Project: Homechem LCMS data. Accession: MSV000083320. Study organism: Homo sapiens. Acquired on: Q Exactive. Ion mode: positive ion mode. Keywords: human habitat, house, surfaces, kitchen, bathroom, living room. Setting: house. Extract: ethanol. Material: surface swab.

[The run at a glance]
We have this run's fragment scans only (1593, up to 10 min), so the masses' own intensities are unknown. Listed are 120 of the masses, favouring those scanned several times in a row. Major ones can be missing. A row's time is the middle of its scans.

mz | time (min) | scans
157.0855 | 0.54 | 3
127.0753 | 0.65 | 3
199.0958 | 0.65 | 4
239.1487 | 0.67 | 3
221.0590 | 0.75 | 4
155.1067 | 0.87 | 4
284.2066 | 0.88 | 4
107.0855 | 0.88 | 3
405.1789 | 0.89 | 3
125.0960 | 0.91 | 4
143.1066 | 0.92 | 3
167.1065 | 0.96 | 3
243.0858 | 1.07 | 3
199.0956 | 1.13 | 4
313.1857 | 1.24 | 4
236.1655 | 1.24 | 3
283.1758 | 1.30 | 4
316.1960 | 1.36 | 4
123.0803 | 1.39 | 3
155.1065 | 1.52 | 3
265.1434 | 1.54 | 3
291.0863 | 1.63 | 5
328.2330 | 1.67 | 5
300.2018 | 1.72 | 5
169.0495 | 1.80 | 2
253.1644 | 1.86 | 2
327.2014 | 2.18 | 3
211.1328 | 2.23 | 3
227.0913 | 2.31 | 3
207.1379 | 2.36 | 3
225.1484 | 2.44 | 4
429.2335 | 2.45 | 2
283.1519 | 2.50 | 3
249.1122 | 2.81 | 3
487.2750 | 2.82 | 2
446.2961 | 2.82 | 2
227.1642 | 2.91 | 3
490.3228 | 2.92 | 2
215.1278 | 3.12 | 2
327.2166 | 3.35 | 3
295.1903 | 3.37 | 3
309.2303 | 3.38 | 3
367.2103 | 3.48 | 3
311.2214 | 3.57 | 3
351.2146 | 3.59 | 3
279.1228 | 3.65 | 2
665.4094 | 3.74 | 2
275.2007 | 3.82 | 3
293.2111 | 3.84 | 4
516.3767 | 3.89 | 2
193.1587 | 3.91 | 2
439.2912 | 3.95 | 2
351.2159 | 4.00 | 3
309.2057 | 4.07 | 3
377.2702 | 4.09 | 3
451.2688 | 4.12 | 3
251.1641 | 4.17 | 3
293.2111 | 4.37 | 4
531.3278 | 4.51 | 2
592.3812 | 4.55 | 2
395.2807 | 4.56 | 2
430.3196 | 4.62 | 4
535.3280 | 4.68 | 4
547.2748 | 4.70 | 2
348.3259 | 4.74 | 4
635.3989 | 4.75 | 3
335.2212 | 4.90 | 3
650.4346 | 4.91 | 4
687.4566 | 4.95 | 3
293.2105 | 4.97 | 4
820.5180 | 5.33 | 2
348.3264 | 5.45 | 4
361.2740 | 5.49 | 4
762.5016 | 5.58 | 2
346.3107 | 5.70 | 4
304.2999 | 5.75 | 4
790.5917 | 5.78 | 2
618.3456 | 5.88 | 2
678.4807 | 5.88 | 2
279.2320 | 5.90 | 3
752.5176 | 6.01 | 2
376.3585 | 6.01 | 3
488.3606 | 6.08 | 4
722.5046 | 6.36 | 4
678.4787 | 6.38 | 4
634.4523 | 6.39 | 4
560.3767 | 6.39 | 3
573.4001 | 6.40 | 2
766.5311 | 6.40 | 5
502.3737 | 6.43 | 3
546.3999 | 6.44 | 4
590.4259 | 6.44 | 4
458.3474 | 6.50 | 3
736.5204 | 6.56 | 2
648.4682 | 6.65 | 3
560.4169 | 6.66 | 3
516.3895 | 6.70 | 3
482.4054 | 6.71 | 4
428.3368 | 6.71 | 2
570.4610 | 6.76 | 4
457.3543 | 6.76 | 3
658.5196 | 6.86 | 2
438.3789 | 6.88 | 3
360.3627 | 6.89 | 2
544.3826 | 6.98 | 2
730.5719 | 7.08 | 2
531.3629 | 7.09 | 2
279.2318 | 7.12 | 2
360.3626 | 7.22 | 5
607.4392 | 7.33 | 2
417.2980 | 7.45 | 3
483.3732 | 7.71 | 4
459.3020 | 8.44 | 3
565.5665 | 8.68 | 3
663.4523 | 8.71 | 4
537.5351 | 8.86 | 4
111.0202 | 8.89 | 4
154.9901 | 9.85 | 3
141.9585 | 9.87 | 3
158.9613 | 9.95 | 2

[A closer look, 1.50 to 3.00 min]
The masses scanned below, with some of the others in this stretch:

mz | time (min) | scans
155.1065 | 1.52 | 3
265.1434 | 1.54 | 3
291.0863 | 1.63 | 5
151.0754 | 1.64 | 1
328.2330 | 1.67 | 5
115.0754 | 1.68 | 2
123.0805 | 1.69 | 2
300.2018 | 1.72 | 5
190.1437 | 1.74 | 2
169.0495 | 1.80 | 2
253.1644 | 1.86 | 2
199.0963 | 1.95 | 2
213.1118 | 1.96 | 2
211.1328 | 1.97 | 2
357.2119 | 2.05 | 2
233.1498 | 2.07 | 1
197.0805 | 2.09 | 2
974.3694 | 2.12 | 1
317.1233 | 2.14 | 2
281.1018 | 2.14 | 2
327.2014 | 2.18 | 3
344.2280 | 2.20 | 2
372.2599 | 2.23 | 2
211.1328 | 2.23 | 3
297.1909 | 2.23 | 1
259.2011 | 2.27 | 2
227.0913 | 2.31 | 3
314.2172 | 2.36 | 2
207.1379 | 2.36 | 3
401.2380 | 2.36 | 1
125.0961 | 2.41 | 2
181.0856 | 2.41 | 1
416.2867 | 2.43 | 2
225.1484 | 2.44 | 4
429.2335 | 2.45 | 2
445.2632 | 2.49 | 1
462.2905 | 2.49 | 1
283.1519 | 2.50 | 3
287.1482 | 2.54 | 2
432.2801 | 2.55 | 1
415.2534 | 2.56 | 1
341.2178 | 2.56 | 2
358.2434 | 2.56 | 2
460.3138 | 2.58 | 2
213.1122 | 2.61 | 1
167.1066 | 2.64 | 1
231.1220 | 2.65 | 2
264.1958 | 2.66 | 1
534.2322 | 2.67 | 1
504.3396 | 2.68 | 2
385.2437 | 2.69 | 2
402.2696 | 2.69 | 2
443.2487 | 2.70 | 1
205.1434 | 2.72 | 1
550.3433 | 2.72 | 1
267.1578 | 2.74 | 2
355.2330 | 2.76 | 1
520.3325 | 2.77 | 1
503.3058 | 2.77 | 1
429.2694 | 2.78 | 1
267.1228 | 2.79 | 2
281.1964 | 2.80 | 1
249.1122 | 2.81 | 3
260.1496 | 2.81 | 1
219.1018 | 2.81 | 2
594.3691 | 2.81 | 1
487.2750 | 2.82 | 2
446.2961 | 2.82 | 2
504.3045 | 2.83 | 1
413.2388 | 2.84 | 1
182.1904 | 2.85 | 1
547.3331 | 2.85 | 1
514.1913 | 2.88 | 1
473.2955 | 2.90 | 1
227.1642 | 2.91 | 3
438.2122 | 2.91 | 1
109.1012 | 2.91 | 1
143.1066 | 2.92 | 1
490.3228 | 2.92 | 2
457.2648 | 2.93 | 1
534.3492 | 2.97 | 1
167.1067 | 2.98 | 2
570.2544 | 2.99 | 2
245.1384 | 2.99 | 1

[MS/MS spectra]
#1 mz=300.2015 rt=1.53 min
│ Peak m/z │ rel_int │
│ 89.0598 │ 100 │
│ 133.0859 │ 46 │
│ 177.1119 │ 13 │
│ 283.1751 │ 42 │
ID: [M+NH4]+ of C12H26O7: Hexaethylene glycol, OCCOCCOCCOCCOCCOCCO. Estimated probability 0.95. Likely class: Organooxygen compounds.
Peaks: 89.0598 C4H9O2+ (piece *CCOCCO); 133.0859 C6H13O3+ (piece *CCOCCOCCO); 283.1751 C12H27O7+ (loss of NH3)
Chance of each structure for C12H26O7 [M+NH4]+: 95% Hexaethylene glycol, OCCOCCOCCOCCOCCOCCO; 5% something else

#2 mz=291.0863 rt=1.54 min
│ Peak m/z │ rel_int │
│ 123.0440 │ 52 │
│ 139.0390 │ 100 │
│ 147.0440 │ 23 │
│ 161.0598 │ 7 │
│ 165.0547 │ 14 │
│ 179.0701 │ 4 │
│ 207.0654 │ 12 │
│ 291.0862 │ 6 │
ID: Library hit: epicatechin; C15H14O6; [M+H]+; Oc1cc(O)c2c(c1)OC(c1ccc(O)c(O)c1)C(O)C2. Could also be 3`,4,4`,5,7-Pentahydroxyflavan (Oc1cc(O)c2c(c1)OC(c1ccc(O)c(O)c1)CC2O).
Peaks: 123.0440 C7H7O2+; 139.0390 C7H7O3+; 147.0440 C9H7O2+; 161.0598 C10H9O2+; 165.0547 C9H9O3+; 179.0701 C10H11O3+; 207.0654 C11H11O4+ (loss of C4H4O2); 291.0862 C15H15O6+ precursor

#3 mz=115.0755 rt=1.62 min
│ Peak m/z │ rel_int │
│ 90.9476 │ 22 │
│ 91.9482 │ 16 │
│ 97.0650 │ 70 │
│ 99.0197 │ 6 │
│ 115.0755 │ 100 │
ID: Likely formula C6H10O2 ([M+H]+, ion C6H11O2+). Estimated probability 0.95.
Peaks: 97.0650 C6H9O+ (loss of H2O); 115.0755 C6H11O2+ precursor
Chance of each structure for C6H10O2 [M+H]+: 13% 2-Hexenoic acid, CCCC=CC(=O)O; 7% Hexane-2,5-dione, CC(=O)CCC(C)=O; 4% 4-Methyl-2-pentenoic acid, CC(C)C=CC(=O)O; 4% 5-Hexanolide, CC1CCCC(=O)O1; 3% Cyclopentanecarboxylic acid, O=C(O)C1CCCC1; 69% something else

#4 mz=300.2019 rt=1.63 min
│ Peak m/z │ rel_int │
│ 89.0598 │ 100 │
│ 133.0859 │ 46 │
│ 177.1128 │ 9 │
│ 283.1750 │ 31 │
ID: [M+NH4]+ of C12H26O7: Hexaethylene glycol, OCCOCCOCCOCCOCCOCCO. Estimated probability 0.95. Likely class: Organooxygen compounds.
Peaks: 89.0598 C4H9O2+ (piece *CCOCCO); 133.0859 C6H13O3+ (piece *CCOCCOCCO); 283.1750 C12H27O7+ (loss of NH3)
Chance of each structure for C12H26O7 [M+NH4]+: 95% Hexaethylene glycol, OCCOCCOCCOCCOCCOCCO; 5% something else

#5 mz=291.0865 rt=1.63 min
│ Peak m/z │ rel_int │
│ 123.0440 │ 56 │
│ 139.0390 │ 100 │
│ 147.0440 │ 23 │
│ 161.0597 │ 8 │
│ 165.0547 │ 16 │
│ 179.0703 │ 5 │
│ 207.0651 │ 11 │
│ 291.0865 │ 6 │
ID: [M+H]+ of epicatechin (C15H14O6); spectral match. Oc1cc(O)c2c(c1)OC(c1ccc(O)c(O)c1)C(O)C2 The isomer 3`,4,4`,5,7-Pentahydroxyflavan (Oc1cc(O)c2c(c1)OC(c1ccc(O)c(O)c1)CC2O) fits about as well.
Peaks: 123.0440 C7H7O2+; 139.0390 C7H7O3+; 147.0440 C9H7O2+; 161.0597 C10H9O2+; 165.0547 C9H9O3+; 179.0703 C10H11O3+; 207.0651 C11H11O4+ (loss of C4H4O2); 291.0865 C15H15O6+ precursor

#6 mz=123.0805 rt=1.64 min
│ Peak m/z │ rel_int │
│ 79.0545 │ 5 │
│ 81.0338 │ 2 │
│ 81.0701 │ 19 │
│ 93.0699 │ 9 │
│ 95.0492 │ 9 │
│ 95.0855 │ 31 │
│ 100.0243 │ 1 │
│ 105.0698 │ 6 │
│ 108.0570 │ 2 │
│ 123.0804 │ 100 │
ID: Ion formula C8H11O+; adduct and structure open. Estimated probability 1.00.
Peaks: 79.0545 C6H7+ (loss of C2H4O); 81.0338 C5H5O+ (loss of C3H6); 81.0701 C6H9+ (loss of C2H2O); 93.0699 C7H9+ (loss of CH2O); 95.0492 C6H7O+ (loss of C2H4); 95.0855 C7H11+ (loss of CO); 105.0698 C8H9+ (loss of H2O); 123.0804 C8H11O+ precursor

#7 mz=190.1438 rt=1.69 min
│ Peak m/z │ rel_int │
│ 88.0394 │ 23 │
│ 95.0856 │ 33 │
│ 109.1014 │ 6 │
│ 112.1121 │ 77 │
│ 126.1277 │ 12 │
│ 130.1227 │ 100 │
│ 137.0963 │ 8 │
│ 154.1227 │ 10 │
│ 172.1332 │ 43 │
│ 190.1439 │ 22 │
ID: Likely formula C9H19NO3 ([M+H]+, ion C9H20NO3+). Estimated probability 0.99. Likely class: Carboxylic acids and derivatives.
Peaks: 88.0394 C3H6NO2+; 95.0856 C7H11+; 109.1014 C8H13+; 112.1121 C7H14N+ (loss of C2H6O3); 126.1277 C8H16N+ (loss of CH2O2 + H2O); 130.1227 C7H16NO+ (loss of C2H4O2); 137.0963 C9H13O+ (loss of 2 H2O + NH3); 154.1227 C9H16NO+ (loss of 2 H2O); 172.1332 C9H18NO2+ (loss of H2O); 190.1439 C9H20NO3+ precursor
Chance of each structure for C9H19NO3 [M+H]+: 19% CCCCCC(O)C(N)CC(=O)O (in silico); 3% CCCCC(O)CC(N)CC(=O)O (in silico); 78% something else

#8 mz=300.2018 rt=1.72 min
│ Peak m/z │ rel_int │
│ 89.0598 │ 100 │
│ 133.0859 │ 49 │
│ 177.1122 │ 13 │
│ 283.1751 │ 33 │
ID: [M+NH4]+ of C12H26O7: Hexaethylene glycol, OCCOCCOCCOCCOCCOCCO. Estimated probability 0.95. Likely class: Organooxygen compounds.
Peaks: 89.0598 C4H9O2+ (piece *CCOCCO); 133.0859 C6H13O3+ (piece *CCOCCOCCO); 283.1751 C12H27O7+ (loss of NH3)
Chance of each structure for C12H26O7 [M+NH4]+: 95% Hexaethylene glycol, OCCOCCOCCOCCOCCOCCO; 5% something else

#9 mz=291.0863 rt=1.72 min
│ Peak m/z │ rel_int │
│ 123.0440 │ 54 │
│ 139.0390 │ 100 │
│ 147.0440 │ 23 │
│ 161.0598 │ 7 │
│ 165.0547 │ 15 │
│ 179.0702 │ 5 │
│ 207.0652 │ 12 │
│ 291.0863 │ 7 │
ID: epicatechin, C15H14O6, [M+H]+, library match (level 2). SMILES Oc1cc(O)c2c(c1)OC(c1ccc(O)c(O)c1)C(O)C2 Ambiguous: 3`,4,4`,5,7-Pentahydroxyflavan (Oc1cc(O)c2c(c1)OC(c1ccc(O)c(O)c1)CC2O) fits too.
Peaks: 123.0440 C7H7O2+; 139.0390 C7H7O3+; 147.0440 C9H7O2+; 161.0598 C10H9O2+; 165.0547 C9H9O3+; 179.0702 C10H11O3+; 207.0652 C11H11O4+ (loss of C4H4O2); 291.0863 C15H15O6+ precursor

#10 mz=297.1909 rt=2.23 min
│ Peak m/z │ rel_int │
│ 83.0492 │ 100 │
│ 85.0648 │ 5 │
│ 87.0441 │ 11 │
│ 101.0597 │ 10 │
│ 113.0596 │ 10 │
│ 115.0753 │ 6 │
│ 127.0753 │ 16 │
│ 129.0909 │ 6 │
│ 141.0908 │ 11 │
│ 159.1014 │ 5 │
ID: Ion formula probably C13H29O7+. Estimated probability 0.59.
Peaks: 83.0492 C5H7O+; 85.0648 C5H9O+; 87.0441 C4H7O2+; 101.0597 C5H9O2+; 113.0596 C6H9O2+; 115.0753 C6H11O2+; 127.0753 C7H11O2+; 129.0909 C7H13O2+; 141.0908 C8H13O2+; 159.1014 C8H15O3+

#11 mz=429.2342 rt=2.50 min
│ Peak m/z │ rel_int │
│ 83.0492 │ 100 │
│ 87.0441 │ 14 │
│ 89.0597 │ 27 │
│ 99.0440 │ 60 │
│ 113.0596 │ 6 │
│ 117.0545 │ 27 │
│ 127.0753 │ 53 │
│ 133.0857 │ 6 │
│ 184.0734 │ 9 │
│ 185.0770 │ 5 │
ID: Likely formula C18H36O11 ([M+H]+, ion C18H37O11+). Estimated probability 0.93.
Peaks: 83.0492 C5H7O+; 87.0441 C4H7O2+; 89.0597 C4H9O2+; 99.0440 C5H7O2+; 113.0596 C6H9O2+; 117.0545 C5H9O3+; 127.0753 C7H11O2+; 133.0857 C6H13O3+

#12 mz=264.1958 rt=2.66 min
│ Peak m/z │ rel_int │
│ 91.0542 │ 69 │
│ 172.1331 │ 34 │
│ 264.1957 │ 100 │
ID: Likely formula C16H26NO2 ([M]+, ion C16H26NO2+). Estimated probability 0.93.
Peaks: 91.0542 C7H7+; 172.1331 C9H18NO2+ (loss of C7H8); 264.1957 C16H26NO2+ precursor
Chance of each structure: 21% COC(=O)CCCCC[N+](C)(C)Cc1ccccc1 as [M]+ (in silico); 9% methyl 6-[benzyl(ethyl)amino]hexanoate, CCN(CCCCCC(=O)OC)Cc1ccccc1 as [M+H]+; 70% something else

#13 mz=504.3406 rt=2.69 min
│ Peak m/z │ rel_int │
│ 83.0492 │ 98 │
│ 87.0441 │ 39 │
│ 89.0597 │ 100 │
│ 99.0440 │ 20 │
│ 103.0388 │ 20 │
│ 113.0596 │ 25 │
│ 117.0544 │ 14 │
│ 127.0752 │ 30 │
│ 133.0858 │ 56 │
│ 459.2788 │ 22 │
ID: Small ions: 133.0858 C6H13O3+, 127.0752 C7H11O2+, 117.0544 C5H9O3+, 113.0596 C6H9O2+, 103.0388 C4H7O3+, 99.0440 C5H7O2+, 89.0597 C4H9O2+, 87.0441 C4H7O2+, 83.0492 C5H7O+. Often a marker: 133.0858 (polyethylene glycol unit), 89.0597 (polyethylene glycol unit); isomers are possible. No formula scored well. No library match.

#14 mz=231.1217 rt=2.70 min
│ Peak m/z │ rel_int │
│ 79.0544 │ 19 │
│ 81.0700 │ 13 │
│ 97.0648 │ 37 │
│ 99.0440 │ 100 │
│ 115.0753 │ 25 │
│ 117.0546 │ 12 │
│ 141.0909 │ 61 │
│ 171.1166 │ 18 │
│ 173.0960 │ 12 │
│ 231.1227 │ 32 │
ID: Ion formula probably C11H19O5+. Another ion of the same compound would help confirm this. Estimated probability 0.89.
Peaks: 79.0544 C6H7+; 81.0700 C6H9+; 97.0648 C6H9O+; 99.0440 C5H7O2+; 115.0753 C6H11O2+; 117.0546 C5H9O3+; 141.0909 C8H13O2+ (loss of C3H6O3); 231.1227 C11H19O5+ precursor

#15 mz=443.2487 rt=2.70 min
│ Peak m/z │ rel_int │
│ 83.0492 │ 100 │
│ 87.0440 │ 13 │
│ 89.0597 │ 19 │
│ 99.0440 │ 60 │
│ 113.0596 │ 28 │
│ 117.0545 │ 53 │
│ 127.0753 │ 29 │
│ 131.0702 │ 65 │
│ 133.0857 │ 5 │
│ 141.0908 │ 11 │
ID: Ion formula probably C19H39O11+. Estimated probability 0.59.
Peaks: 83.0492 C5H7O+; 87.0440 C4H7O2+; 89.0597 C4H9O2+; 99.0440 C5H7O2+; 113.0596 C6H9O2+; 117.0545 C5H9O3+; 127.0753 C7H11O2+; 131.0702 C6H11O3+; 133.0857 C6H13O3+; 141.0908 C8H13O2+
Chance of each structure for C19H38O11 [M+H]+: 11% O=C(O)CCOCCOCCOCCOCCOCCOCCOCCOCCO; 89% something else

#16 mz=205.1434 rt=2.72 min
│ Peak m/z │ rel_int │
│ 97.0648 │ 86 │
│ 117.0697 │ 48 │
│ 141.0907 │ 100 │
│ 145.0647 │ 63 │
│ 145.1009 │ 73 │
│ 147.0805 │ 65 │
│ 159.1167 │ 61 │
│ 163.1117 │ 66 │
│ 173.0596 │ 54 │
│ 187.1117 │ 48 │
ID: Likely formula C10H20O4 ([M+H]+, ion C10H21O4+).

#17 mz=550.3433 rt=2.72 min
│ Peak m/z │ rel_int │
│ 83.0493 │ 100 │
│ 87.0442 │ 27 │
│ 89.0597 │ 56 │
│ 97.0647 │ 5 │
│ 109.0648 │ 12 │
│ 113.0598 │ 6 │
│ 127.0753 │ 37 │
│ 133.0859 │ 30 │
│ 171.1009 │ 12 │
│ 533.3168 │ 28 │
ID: Likely formula C23H48O13 ([M+NH4]+, ion C23H52NO13+). Estimated probability 0.93.
Peaks: 83.0493 C5H7O+; 87.0442 C4H7O2+; 89.0597 C4H9O2+; 97.0647 C6H9O+; 109.0648 C7H9O+; 113.0598 C6H9O2+; 127.0753 C7H11O2+; 133.0859 C6H13O3+; 171.1009 C9H15O3+; 533.3168 C23H49O13+ (loss of NH3)
Chance of each structure for C23H48O13 [M+NH4]+: 8% OCCOCCOCCOCCOCCOCC(O)COCCOCCOCCOCCOCCO (in silico); 6% OCCOCCOCCOCCOCCOCC(O)CC(O)COCCOCCOCCOCCO (in silico); 86% something else

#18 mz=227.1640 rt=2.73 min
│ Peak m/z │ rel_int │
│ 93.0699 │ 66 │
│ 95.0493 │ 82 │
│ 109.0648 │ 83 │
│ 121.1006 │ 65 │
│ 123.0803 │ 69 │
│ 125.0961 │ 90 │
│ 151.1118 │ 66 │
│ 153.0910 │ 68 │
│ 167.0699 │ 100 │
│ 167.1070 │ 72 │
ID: Likely formula C13H22O3 ([M+H]+, ion C13H23O3+). Estimated probability 0.98.
Peaks: 93.0699 C7H9+; 95.0493 C6H7O+; 109.0648 C7H9O+; 121.1006 C9H13+; 123.0803 C8H11O+; 125.0961 C8H13O+; 151.1118 C10H15O+ (loss of C3H8O2); 153.0910 C9H13O2+ (loss of C4H10O); 167.1070 C10H15O2+ (loss of C3H8O)
Chance of each structure for C13H22O3 [M+H]+: 10% CC1=CC(O)CC(C)(C)C1(O)C=CC(C)O; 90% something else

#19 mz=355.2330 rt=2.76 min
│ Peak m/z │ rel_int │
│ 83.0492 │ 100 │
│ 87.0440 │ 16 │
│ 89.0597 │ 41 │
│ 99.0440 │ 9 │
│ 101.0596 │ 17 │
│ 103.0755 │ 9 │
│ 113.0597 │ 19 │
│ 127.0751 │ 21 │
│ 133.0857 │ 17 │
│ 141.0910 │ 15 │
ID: Likely formula C16H34O8 ([M+H]+, ion C16H35O8+). Estimated probability 0.89. Likely class: Organooxygen compounds. A better scan would help confirm this.
Peaks: 83.0492 C5H7O+; 87.0440 C4H7O2+; 89.0597 C4H9O2+; 99.0440 C5H7O2+; 101.0596 C5H9O2+; 103.0755 C5H11O2+; 113.0597 C6H9O2+; 127.0751 C7H11O2+; 133.0857 C6H13O3+; 141.0910 C8H13O2+
Chance of each structure for C16H34O8 [M+H]+: 12% CCC(CO)(COCCOCCO)COCCOCCOCCO (in silico); 88% something else

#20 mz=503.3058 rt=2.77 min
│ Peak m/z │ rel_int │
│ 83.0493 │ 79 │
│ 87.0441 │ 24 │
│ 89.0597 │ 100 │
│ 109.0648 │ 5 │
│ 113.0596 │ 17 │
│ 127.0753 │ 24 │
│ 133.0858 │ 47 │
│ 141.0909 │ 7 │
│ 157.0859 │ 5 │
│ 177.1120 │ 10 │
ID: [M+H]+ of C22H46O12; probably undecaethylene glycol, OCCOCCOCCOCCOCCOCCOCCOCCOCCOCCOCCO or a near isomer. Estimated probability 0.83. Likely class: Organooxygen compounds.
Peaks: 83.0493 C5H7O+; 87.0441 C4H7O2+; 89.0597 C4H9O2+; 109.0648 C7H9O+; 113.0596 C6H9O2+; 127.0753 C7H11O2+; 133.0858 C6H13O3+; 141.0909 C8H13O2+; 157.0859 C8H13O3+; 177.1120 C8H17O4+
Chance of each structure for C22H46O12 [M+H]+: 46% undecaethylene glycol, OCCOCCOCCOCCOCCOCCOCCOCCOCCOCCOCCO; 54% something else

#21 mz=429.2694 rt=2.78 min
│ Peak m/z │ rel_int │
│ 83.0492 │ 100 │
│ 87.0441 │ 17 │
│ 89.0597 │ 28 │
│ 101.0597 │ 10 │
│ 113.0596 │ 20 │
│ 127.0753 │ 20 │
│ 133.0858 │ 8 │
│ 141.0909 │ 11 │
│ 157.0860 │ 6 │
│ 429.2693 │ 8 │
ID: Likely formula C19H40O10 ([M+H]+, ion C19H41O10+). Estimated probability 0.81.
Peaks: 83.0492 C5H7O+; 87.0441 C4H7O2+; 89.0597 C4H9O2+; 101.0597 C5H9O2+; 113.0596 C6H9O2+; 127.0753 C7H11O2+; 133.0858 C6H13O3+; 141.0909 C8H13O2+; 157.0860 C8H13O3+; 429.2693 C19H41O10+ precursor

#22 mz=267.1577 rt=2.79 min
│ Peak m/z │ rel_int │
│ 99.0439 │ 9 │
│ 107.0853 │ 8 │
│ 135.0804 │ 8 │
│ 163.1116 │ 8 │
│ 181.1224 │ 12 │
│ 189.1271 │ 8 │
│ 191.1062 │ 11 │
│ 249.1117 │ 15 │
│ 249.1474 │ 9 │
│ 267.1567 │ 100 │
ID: Ion formula probably C13H24NaO4+. The call may need more than this one scan. Estimated probability 0.61.
Peaks: 99.0439 C5H7O2+; 107.0853 C8H11+; 135.0804 C9H11O+; 163.1116 C11H15O+; 181.1224 C11H17O2+; 189.1271 C13H17O+; 267.1567 C13H24NaO4+ precursor
Chance of each structure for C13H24O4 [M+Na]+: 19% Brassylic acid, O=C(O)CCCCCCCCCCCC(=O)O; 3% CC(C)C(O)C1(C)CCC(C(=O)O)C(C)(C)O1; 78% something else

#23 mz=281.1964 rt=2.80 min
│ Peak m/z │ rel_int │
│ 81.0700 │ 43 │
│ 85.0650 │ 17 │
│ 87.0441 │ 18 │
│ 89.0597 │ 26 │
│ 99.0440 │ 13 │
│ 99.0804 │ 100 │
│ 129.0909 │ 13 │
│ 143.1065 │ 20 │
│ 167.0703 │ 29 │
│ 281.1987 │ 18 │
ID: Likely formula C13H28O6 ([M+H]+, ion C13H29O6+). A better scan would help confirm this. Estimated probability 0.72.
Peaks: 81.0700 C6H9+; 85.0650 C5H9O+; 87.0441 C4H7O2+; 89.0597 C4H9O2+; 99.0440 C5H7O2+; 99.0804 C6H11O+; 129.0909 C7H13O2+; 143.1065 C8H15O2+; 281.1987 C13H29O6+ precursor

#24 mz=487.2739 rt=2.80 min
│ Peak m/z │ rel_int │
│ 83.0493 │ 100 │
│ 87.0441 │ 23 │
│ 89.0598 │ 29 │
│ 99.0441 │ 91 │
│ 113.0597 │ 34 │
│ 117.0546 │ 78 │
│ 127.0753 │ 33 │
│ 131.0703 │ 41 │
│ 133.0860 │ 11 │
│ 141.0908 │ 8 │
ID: Formula candidates: C21H43O12+, score 0.66. The first would be C21H42O12 as [M+H]+. Under C21H43O12+: fragment formulas: 141.0908 C8H13O2+, 133.0860 C6H13O3+, 131.0703 C6H11O3+, 127.0753 C7H11O2+, 117.0546 C5H9O3+, 113.0597 C6H9O2+, 99.0441 C5H7O2+, 89.0598 C4H9O2+, 87.0441 C4H7O2+, 83.0493 C5H7O+. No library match.

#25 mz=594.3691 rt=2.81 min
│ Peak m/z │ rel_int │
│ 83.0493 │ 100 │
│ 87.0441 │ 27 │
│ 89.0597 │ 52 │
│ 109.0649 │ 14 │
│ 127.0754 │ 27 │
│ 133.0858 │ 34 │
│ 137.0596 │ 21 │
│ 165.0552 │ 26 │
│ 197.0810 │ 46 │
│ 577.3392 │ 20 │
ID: Ion formula probably C25H56NO14+. Another ion of the same compound would help confirm this. Estimated probability 0.87.
Peaks: 83.0493 C5H7O+; 87.0441 C4H7O2+; 89.0597 C4H9O2+; 109.0649 C7H9O+; 127.0754 C7H11O2+; 133.0858 C6H13O3+; 137.0596 C8H9O2+; 165.0552 C9H9O3+; 197.0810 C10H13O4+

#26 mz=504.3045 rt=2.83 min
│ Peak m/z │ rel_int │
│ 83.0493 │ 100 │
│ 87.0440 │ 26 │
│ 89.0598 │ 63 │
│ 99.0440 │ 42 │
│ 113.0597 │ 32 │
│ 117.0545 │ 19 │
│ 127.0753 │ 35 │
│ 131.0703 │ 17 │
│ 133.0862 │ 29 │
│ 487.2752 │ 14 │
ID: Small ions: 133.0862 C6H13O3+, 131.0703 C6H11O3+, 127.0753 C7H11O2+, 117.0545 C5H9O3+, 113.0597 C6H9O2+, 99.0440 C5H7O2+, 89.0598 C4H9O2+, 87.0440 C4H7O2+, 83.0493 C5H7O+. Often a marker: 133.0862 (polyethylene glycol unit), 89.0598 (polyethylene glycol unit); isomers are possible. Formula candidates: C25H43N3NaO6+, score 0.45; C23H48NNaO7P+, score 0.34. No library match.

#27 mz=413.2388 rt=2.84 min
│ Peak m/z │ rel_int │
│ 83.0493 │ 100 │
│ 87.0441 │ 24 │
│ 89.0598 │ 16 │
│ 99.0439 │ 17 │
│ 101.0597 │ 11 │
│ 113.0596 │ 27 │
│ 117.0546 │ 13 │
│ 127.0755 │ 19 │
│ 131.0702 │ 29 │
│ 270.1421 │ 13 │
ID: Formula candidates: C18H37O10+, score 0.84; C19H33N4O6+, score 0.13. The first would be C18H36O10 as [M+H]+. Under C18H37O10+: assigned product ions: 131.0702 C6H11O3+, 127.0755 C7H11O2+, 117.0546 C5H9O3+, 113.0596 C6H9O2+, 101.0597 C5H9O2+, 99.0439 C5H7O2+, 89.0598 C4H9O2+, 87.0441 C4H7O2+, 83.0493 C5H7O+. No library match.

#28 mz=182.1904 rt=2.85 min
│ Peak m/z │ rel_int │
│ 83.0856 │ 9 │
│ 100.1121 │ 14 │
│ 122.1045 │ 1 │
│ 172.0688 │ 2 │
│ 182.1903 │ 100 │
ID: Ion formula C12H24N+; adduct and structure open. Estimated probability 1.00.
Peaks: 83.0856 C6H11+ (loss of C6H13N); 100.1121 C6H14N+ (loss of C6H10); 182.1903 C12H24N+ precursor

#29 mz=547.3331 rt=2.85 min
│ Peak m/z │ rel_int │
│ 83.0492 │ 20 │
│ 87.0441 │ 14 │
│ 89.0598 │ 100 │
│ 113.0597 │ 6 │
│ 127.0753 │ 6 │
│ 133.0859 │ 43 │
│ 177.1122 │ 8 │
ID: Likely dodecaethylene glycol, OCCOCCOCCOCCOCCOCCOCCOCCOCCOCCOCCOCCO (C24H50O13, [M+H]+). Estimated probability 0.82. Likely class: Organooxygen compounds.
Peaks: 83.0492 C5H7O+; 87.0441 C4H7O2+; 89.0598 C4H9O2+ (piece *CCOCCO); 113.0597 C6H9O2+; 127.0753 C7H11O2+; 133.0859 C6H13O3+ (piece *CCOCCOCCO); 177.1122 C8H17O4+ (piece *CCOCCOCCOCCO)
Chance of each structure for C24H50O13 [M+H]+: 82% dodecaethylene glycol, OCCOCCOCCOCCOCCOCCOCCOCCOCCOCCOCCOCCO; 18% something else

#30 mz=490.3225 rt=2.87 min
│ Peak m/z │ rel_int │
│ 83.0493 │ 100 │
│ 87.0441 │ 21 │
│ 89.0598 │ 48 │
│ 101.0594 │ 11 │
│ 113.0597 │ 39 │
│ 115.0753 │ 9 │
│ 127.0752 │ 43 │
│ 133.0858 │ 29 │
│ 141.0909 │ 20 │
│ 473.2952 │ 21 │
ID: Ion formula probably C21H48NO11+. Estimated probability 0.77.
Peaks: 83.0493 C5H7O+; 87.0441 C4H7O2+; 89.0598 C4H9O2+; 101.0594 C5H9O2+; 113.0597 C6H9O2+; 115.0753 C6H11O2+; 127.0752 C7H11O2+; 133.0858 C6H13O3+; 141.0909 C8H13O2+; 473.2952 C21H45O11+ (loss of NH3)

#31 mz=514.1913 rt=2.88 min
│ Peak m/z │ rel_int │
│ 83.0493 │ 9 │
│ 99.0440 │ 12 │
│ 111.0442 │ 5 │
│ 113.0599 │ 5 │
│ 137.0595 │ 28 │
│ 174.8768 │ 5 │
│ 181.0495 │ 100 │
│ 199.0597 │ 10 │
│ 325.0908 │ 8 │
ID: Tentatively COc1cc(CO)ccc1OC1OC(COC(=O)c2cc(OC)c(O)c(OC)c2)C(O)C(O)C1O or a related isomer (C23H28O12, [M+NH4]+). Estimated probability 0.54.
Peaks: 83.0493 C5H7O+; 99.0440 C5H7O2+; 111.0442 C6H7O2+; 113.0599 C6H9O2+; 137.0595 C8H9O2+; 181.0495 C9H9O4+; 199.0597 C9H11O5+; 325.0908 C15H17O8+

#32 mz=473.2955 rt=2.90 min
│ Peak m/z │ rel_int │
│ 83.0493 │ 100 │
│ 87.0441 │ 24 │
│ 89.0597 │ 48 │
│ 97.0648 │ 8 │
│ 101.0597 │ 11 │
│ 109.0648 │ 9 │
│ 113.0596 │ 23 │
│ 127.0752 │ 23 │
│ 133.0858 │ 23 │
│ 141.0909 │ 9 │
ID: [M+H]+ of C21H44O11; best candidate, uncertain: COCCOCCOCCOCCOCCOCCOCCOCCOCCOCCO. Estimated probability 0.54. Likely class: Organooxygen compounds. A better scan would help confirm this.
Peaks: 83.0493 C5H7O+; 87.0441 C4H7O2+; 89.0597 C4H9O2+; 97.0648 C6H9O+; 101.0597 C5H9O2+; 109.0648 C7H9O+; 113.0596 C6H9O2+; 127.0752 C7H11O2+; 133.0858 C6H13O3+; 141.0909 C8H13O2+
Chance of each structure for C21H44O11 [M+H]+: 54% COCCOCCOCCOCCOCCOCCOCCOCCOCCOCCO; 46% something else

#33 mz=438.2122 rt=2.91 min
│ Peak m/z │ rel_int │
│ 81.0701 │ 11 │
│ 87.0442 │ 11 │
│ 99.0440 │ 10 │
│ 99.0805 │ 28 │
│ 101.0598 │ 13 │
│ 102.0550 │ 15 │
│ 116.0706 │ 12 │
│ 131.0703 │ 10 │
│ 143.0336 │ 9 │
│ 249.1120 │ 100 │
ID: [M+NH4]+ of C22H28O8; best candidate, uncertain: Lyoniresinol, COc1cc(C2c3c(cc(OC)c(O)c3OC)CC(CO)C2CO)cc(OC)c1O. Estimated probability 0.65.
Peaks: 81.0701 C6H9+; 87.0442 C4H7O2+; 99.0440 C5H7O2+; 99.0805 C6H11O+; 101.0598 C5H9O2+; 131.0703 C6H11O3+; 143.0336 C6H7O4+; 249.1120 C14H17O4+
Chance of each structure for C22H28O8 [M+NH4]+: 65% Lyoniresinol, COc1cc(C2c3c(cc(OC)c(O)c3OC)CC(CO)C2CO)cc(OC)c1O; 3% COc1cc(C2c3c(cc(OC)c(OC)c3O)CC(CO)C2CO)cc(OC)c1O; 3% COc1cc(C2c3c(cc(OC)c(O)c3OC)CC(CO)C2CO)cc(CO)c1O; 29% something else

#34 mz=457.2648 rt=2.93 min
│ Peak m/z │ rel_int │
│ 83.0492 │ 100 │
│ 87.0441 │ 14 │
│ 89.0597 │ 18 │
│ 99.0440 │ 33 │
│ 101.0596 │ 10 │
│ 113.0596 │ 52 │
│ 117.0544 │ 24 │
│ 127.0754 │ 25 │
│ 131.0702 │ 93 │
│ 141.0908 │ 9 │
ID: Ion formula probably C20H41O11+. Estimated probability 0.72.
Peaks: 83.0492 C5H7O+; 87.0441 C4H7O2+; 89.0597 C4H9O2+; 99.0440 C5H7O2+; 101.0596 C5H9O2+; 113.0596 C6H9O2+; 117.0544 C5H9O3+; 127.0754 C7H11O2+; 131.0702 C6H11O3+; 141.0908 C8H13O2+

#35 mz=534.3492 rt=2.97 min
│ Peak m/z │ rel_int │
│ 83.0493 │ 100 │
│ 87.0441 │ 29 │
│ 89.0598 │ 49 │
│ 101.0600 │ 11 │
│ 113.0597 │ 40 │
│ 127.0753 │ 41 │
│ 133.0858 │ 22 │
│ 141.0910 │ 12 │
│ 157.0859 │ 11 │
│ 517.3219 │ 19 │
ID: [M+NH4]+ of C23H48O12; best candidate, uncertain: COCCOCCOCCOCCOCCOCCOCCOCCOCCOCCOCCO. A better scan would help confirm this. Estimated probability 0.67.
Peaks: 83.0493 C5H7O+; 87.0441 C4H7O2+; 89.0598 C4H9O2+; 101.0600 C5H9O2+; 113.0597 C6H9O2+; 127.0753 C7H11O2+; 133.0858 C6H13O3+; 141.0910 C8H13O2+; 157.0859 C8H13O3+; 517.3219 C23H49O12+ (loss of NH3)
Chance of each structure for C23H48O12 [M+NH4]+: 67% COCCOCCOCCOCCOCCOCCOCCOCCOCCOCCOCCO; 33% something else

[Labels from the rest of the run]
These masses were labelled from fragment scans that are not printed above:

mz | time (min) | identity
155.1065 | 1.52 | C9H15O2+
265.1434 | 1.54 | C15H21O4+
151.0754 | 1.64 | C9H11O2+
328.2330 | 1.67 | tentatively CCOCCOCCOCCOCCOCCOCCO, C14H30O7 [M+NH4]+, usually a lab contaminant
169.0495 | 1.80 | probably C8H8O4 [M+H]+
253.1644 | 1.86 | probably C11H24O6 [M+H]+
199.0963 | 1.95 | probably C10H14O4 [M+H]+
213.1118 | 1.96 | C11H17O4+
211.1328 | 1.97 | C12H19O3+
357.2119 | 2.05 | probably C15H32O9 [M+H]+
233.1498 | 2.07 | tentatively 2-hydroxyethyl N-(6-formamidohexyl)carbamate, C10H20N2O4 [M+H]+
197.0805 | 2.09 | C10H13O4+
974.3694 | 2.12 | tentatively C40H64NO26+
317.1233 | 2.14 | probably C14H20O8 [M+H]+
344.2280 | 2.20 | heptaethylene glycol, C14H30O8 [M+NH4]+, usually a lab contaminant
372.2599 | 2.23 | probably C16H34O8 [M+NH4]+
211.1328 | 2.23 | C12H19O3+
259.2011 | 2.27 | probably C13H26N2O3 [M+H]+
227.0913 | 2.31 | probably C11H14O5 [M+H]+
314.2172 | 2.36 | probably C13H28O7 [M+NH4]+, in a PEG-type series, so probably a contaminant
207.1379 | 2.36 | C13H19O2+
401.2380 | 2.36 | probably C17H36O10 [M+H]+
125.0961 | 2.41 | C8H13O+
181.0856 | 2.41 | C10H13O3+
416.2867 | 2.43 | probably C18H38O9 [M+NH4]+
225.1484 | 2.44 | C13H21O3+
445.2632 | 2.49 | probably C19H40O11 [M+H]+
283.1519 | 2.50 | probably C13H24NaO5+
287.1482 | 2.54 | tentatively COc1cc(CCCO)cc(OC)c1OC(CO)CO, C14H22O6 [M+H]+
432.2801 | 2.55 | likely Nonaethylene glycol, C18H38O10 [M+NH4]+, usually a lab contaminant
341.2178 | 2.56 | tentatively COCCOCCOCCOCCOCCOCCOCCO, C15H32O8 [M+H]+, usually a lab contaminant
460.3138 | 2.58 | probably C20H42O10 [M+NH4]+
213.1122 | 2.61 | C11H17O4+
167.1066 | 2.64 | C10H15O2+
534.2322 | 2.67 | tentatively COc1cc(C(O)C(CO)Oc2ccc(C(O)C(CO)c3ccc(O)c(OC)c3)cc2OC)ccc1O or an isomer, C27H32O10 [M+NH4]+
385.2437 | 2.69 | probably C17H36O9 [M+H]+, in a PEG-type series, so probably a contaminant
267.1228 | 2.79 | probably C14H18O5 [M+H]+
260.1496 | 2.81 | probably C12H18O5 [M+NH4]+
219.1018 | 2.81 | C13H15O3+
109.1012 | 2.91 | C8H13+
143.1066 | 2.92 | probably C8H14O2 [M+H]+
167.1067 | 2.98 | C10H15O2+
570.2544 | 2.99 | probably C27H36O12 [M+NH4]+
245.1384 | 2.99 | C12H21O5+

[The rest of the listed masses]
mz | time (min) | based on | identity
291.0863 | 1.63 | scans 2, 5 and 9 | putatively epicatechin or an isomer, C15H14O6 [M+H]+
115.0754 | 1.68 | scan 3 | probably C6H10O2 [M+H]+
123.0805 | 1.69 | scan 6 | C8H11O+
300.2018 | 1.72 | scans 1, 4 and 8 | Hexaethylene glycol, C12H26O7 [M+NH4]+, usually a lab contaminant
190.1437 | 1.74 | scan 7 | probably C9H19NO3 [M+H]+
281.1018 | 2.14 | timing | probably [M+H-2H2O]+ of the molecule that gives 317.1233 (C14H20O8)
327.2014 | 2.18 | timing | probably [M+H]+ of the molecule that gives 344.2280 (heptaethylene glycol), usually a lab contaminant
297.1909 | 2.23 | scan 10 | tentatively C13H29O7+, in a PEG-type series, so probably a contaminant
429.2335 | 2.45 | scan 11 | probably C18H36O11 [M+H]+
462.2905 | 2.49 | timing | probably [M+NH4]+ of the molecule that gives 445.2632 (C19H40O11)
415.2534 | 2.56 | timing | probably [M+H]+ of the molecule that gives 432.2801 (likely Nonaethylene glycol), usually a lab contaminant
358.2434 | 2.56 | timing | probably [M+NH4]+ of the molecule that gives 341.2178 (tentatively COCCOCCOCCOCCOCCOCCOCCO), usually a lab contaminant
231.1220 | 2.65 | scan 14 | tentatively C11H19O5+
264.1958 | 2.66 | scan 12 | probably C16H26NO2 [M]+
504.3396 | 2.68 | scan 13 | no label
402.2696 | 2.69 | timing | probably [M+NH4]+ of the molecule that gives 385.2437 (C17H36O9), in a PEG-type series, so probably a contaminant
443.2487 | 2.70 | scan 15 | tentatively C19H39O11+
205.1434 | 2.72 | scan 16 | probably C10H20O4 [M+H]+
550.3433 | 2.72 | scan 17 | probably C23H48O13 [M+NH4]+, in a PEG-type series, so probably a contaminant
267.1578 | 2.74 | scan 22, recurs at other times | tentatively C13H24NaO4+ (perhaps background, or a peak's tail)
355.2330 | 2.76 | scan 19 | probably C16H34O8 [M+H]+
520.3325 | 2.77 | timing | probably [M+NH4]+ of the molecule that gives 503.3058 (likely undecaethylene glycol or an isomer), usually a lab contaminant
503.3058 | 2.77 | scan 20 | likely undecaethylene glycol or an isomer, C22H46O12 [M+H]+, usually a lab contaminant
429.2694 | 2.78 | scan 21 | probably C19H40O10 [M+H]+, in a PEG-type series, so probably a contaminant
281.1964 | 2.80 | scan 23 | probably C13H28O6 [M+H]+
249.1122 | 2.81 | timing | probably [M+H-H2O]+ of the molecule that gives 267.1228 (C14H18O5)
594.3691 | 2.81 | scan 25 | tentatively C25H56NO14+, in a PEG-type series, so probably a contaminant
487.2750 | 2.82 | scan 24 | no label
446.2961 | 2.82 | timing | probably [M+NH4]+ of the molecule that gives 429.2694 (C19H40O10), in a PEG-type series, so probably a contaminant
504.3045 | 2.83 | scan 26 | no label
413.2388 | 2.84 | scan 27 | no label
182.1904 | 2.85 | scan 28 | C12H24N+
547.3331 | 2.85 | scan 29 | likely dodecaethylene glycol, C24H50O13 [M+H]+, usually a lab contaminant
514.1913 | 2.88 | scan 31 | tentatively COc1cc(CO)ccc1OC1OC(COC(=O)c2cc(OC)c(O)c(OC)c2)C(O)C(O)C1O or an isomer, C23H28O12 [M+NH4]+
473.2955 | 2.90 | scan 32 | tentatively COCCOCCOCCOCCOCCOCCOCCOCCOCCOCCO, C21H44O11 [M+H]+, usually a lab contaminant
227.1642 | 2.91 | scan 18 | probably C13H22O3 [M+H]+
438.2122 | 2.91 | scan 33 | tentatively Lyoniresinol, C22H28O8 [M+NH4]+
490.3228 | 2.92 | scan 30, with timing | probably [M+NH4]+ of the molecule that gives 473.2955 (tentatively COCCOCCOCCOCCOCCOCCOCCOCCOCCOCCO), usually a lab contaminant
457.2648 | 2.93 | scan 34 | tentatively C20H41O11+
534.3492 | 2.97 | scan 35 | tentatively COCCOCCOCCOCCOCCOCCOCCOCCOCCOCCOCCO, C23H48O12 [M+NH4]+, usually a lab contaminant

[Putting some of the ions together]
- At 2.14 min, 2 masses probably come from one molecule, C14H20O8: 317.1233 [M+H]+ and 281.1018 [M+H-2H2O]+.
- At 2.20 min, 2 masses probably come from one molecule, heptaethylene glycol (C14H30O8), usually a lab contaminant: 344.2280 [M+NH4]+ and 327.2014 [M+H]+.
- At 2.49 min, 2 masses probably come from one molecule, C19H40O11: 445.2632 [M+H]+ and 462.2905 [M+NH4]+.
- At 2.55 min, 2 masses probably come from one molecule, likely Nonaethylene glycol (C18H38O10), usually a lab contaminant: 432.2801 [M+NH4]+ and 415.2534 [M+H]+.
- At 2.56 min, 2 masses probably come from one molecule, tentatively COCCOCCOCCOCCOCCOCCOCCO (C15H32O8), usually a lab contaminant: 341.2178 [M+H]+ and 358.2434 [M+NH4]+.
- At 2.69 min, 2 masses probably come from one molecule, C17H36O9, in a PEG-type series, so probably a contaminant: 385.2437 [M+H]+ and 402.2696 [M+NH4]+.
- At 2.77 min, 2 masses probably come from one molecule, likely undecaethylene glycol or an isomer (C22H46O12), usually a lab contaminant: 503.3058 [M+H]+ and 520.3325 [M+NH4]+.
- At 2.78 min, 2 masses probably come from one molecule, C19H40O10, in a PEG-type series, so probably a contaminant: 429.2694 [M+H]+ and 446.2961 [M+NH4]+.
- At 2.79 min, 2 masses probably come from one molecule, C14H18O5: 267.1228 [M+H]+ and 249.1122 [M+H-H2O]+.
- At 2.90 min, 2 masses probably come from one molecule, tentatively COCCOCCOCCOCCOCCOCCOCCOCCOCCOCCO (C21H44O11), usually a lab contaminant: 473.2955 [M+H]+ and 490.3228 [M+NH4]+.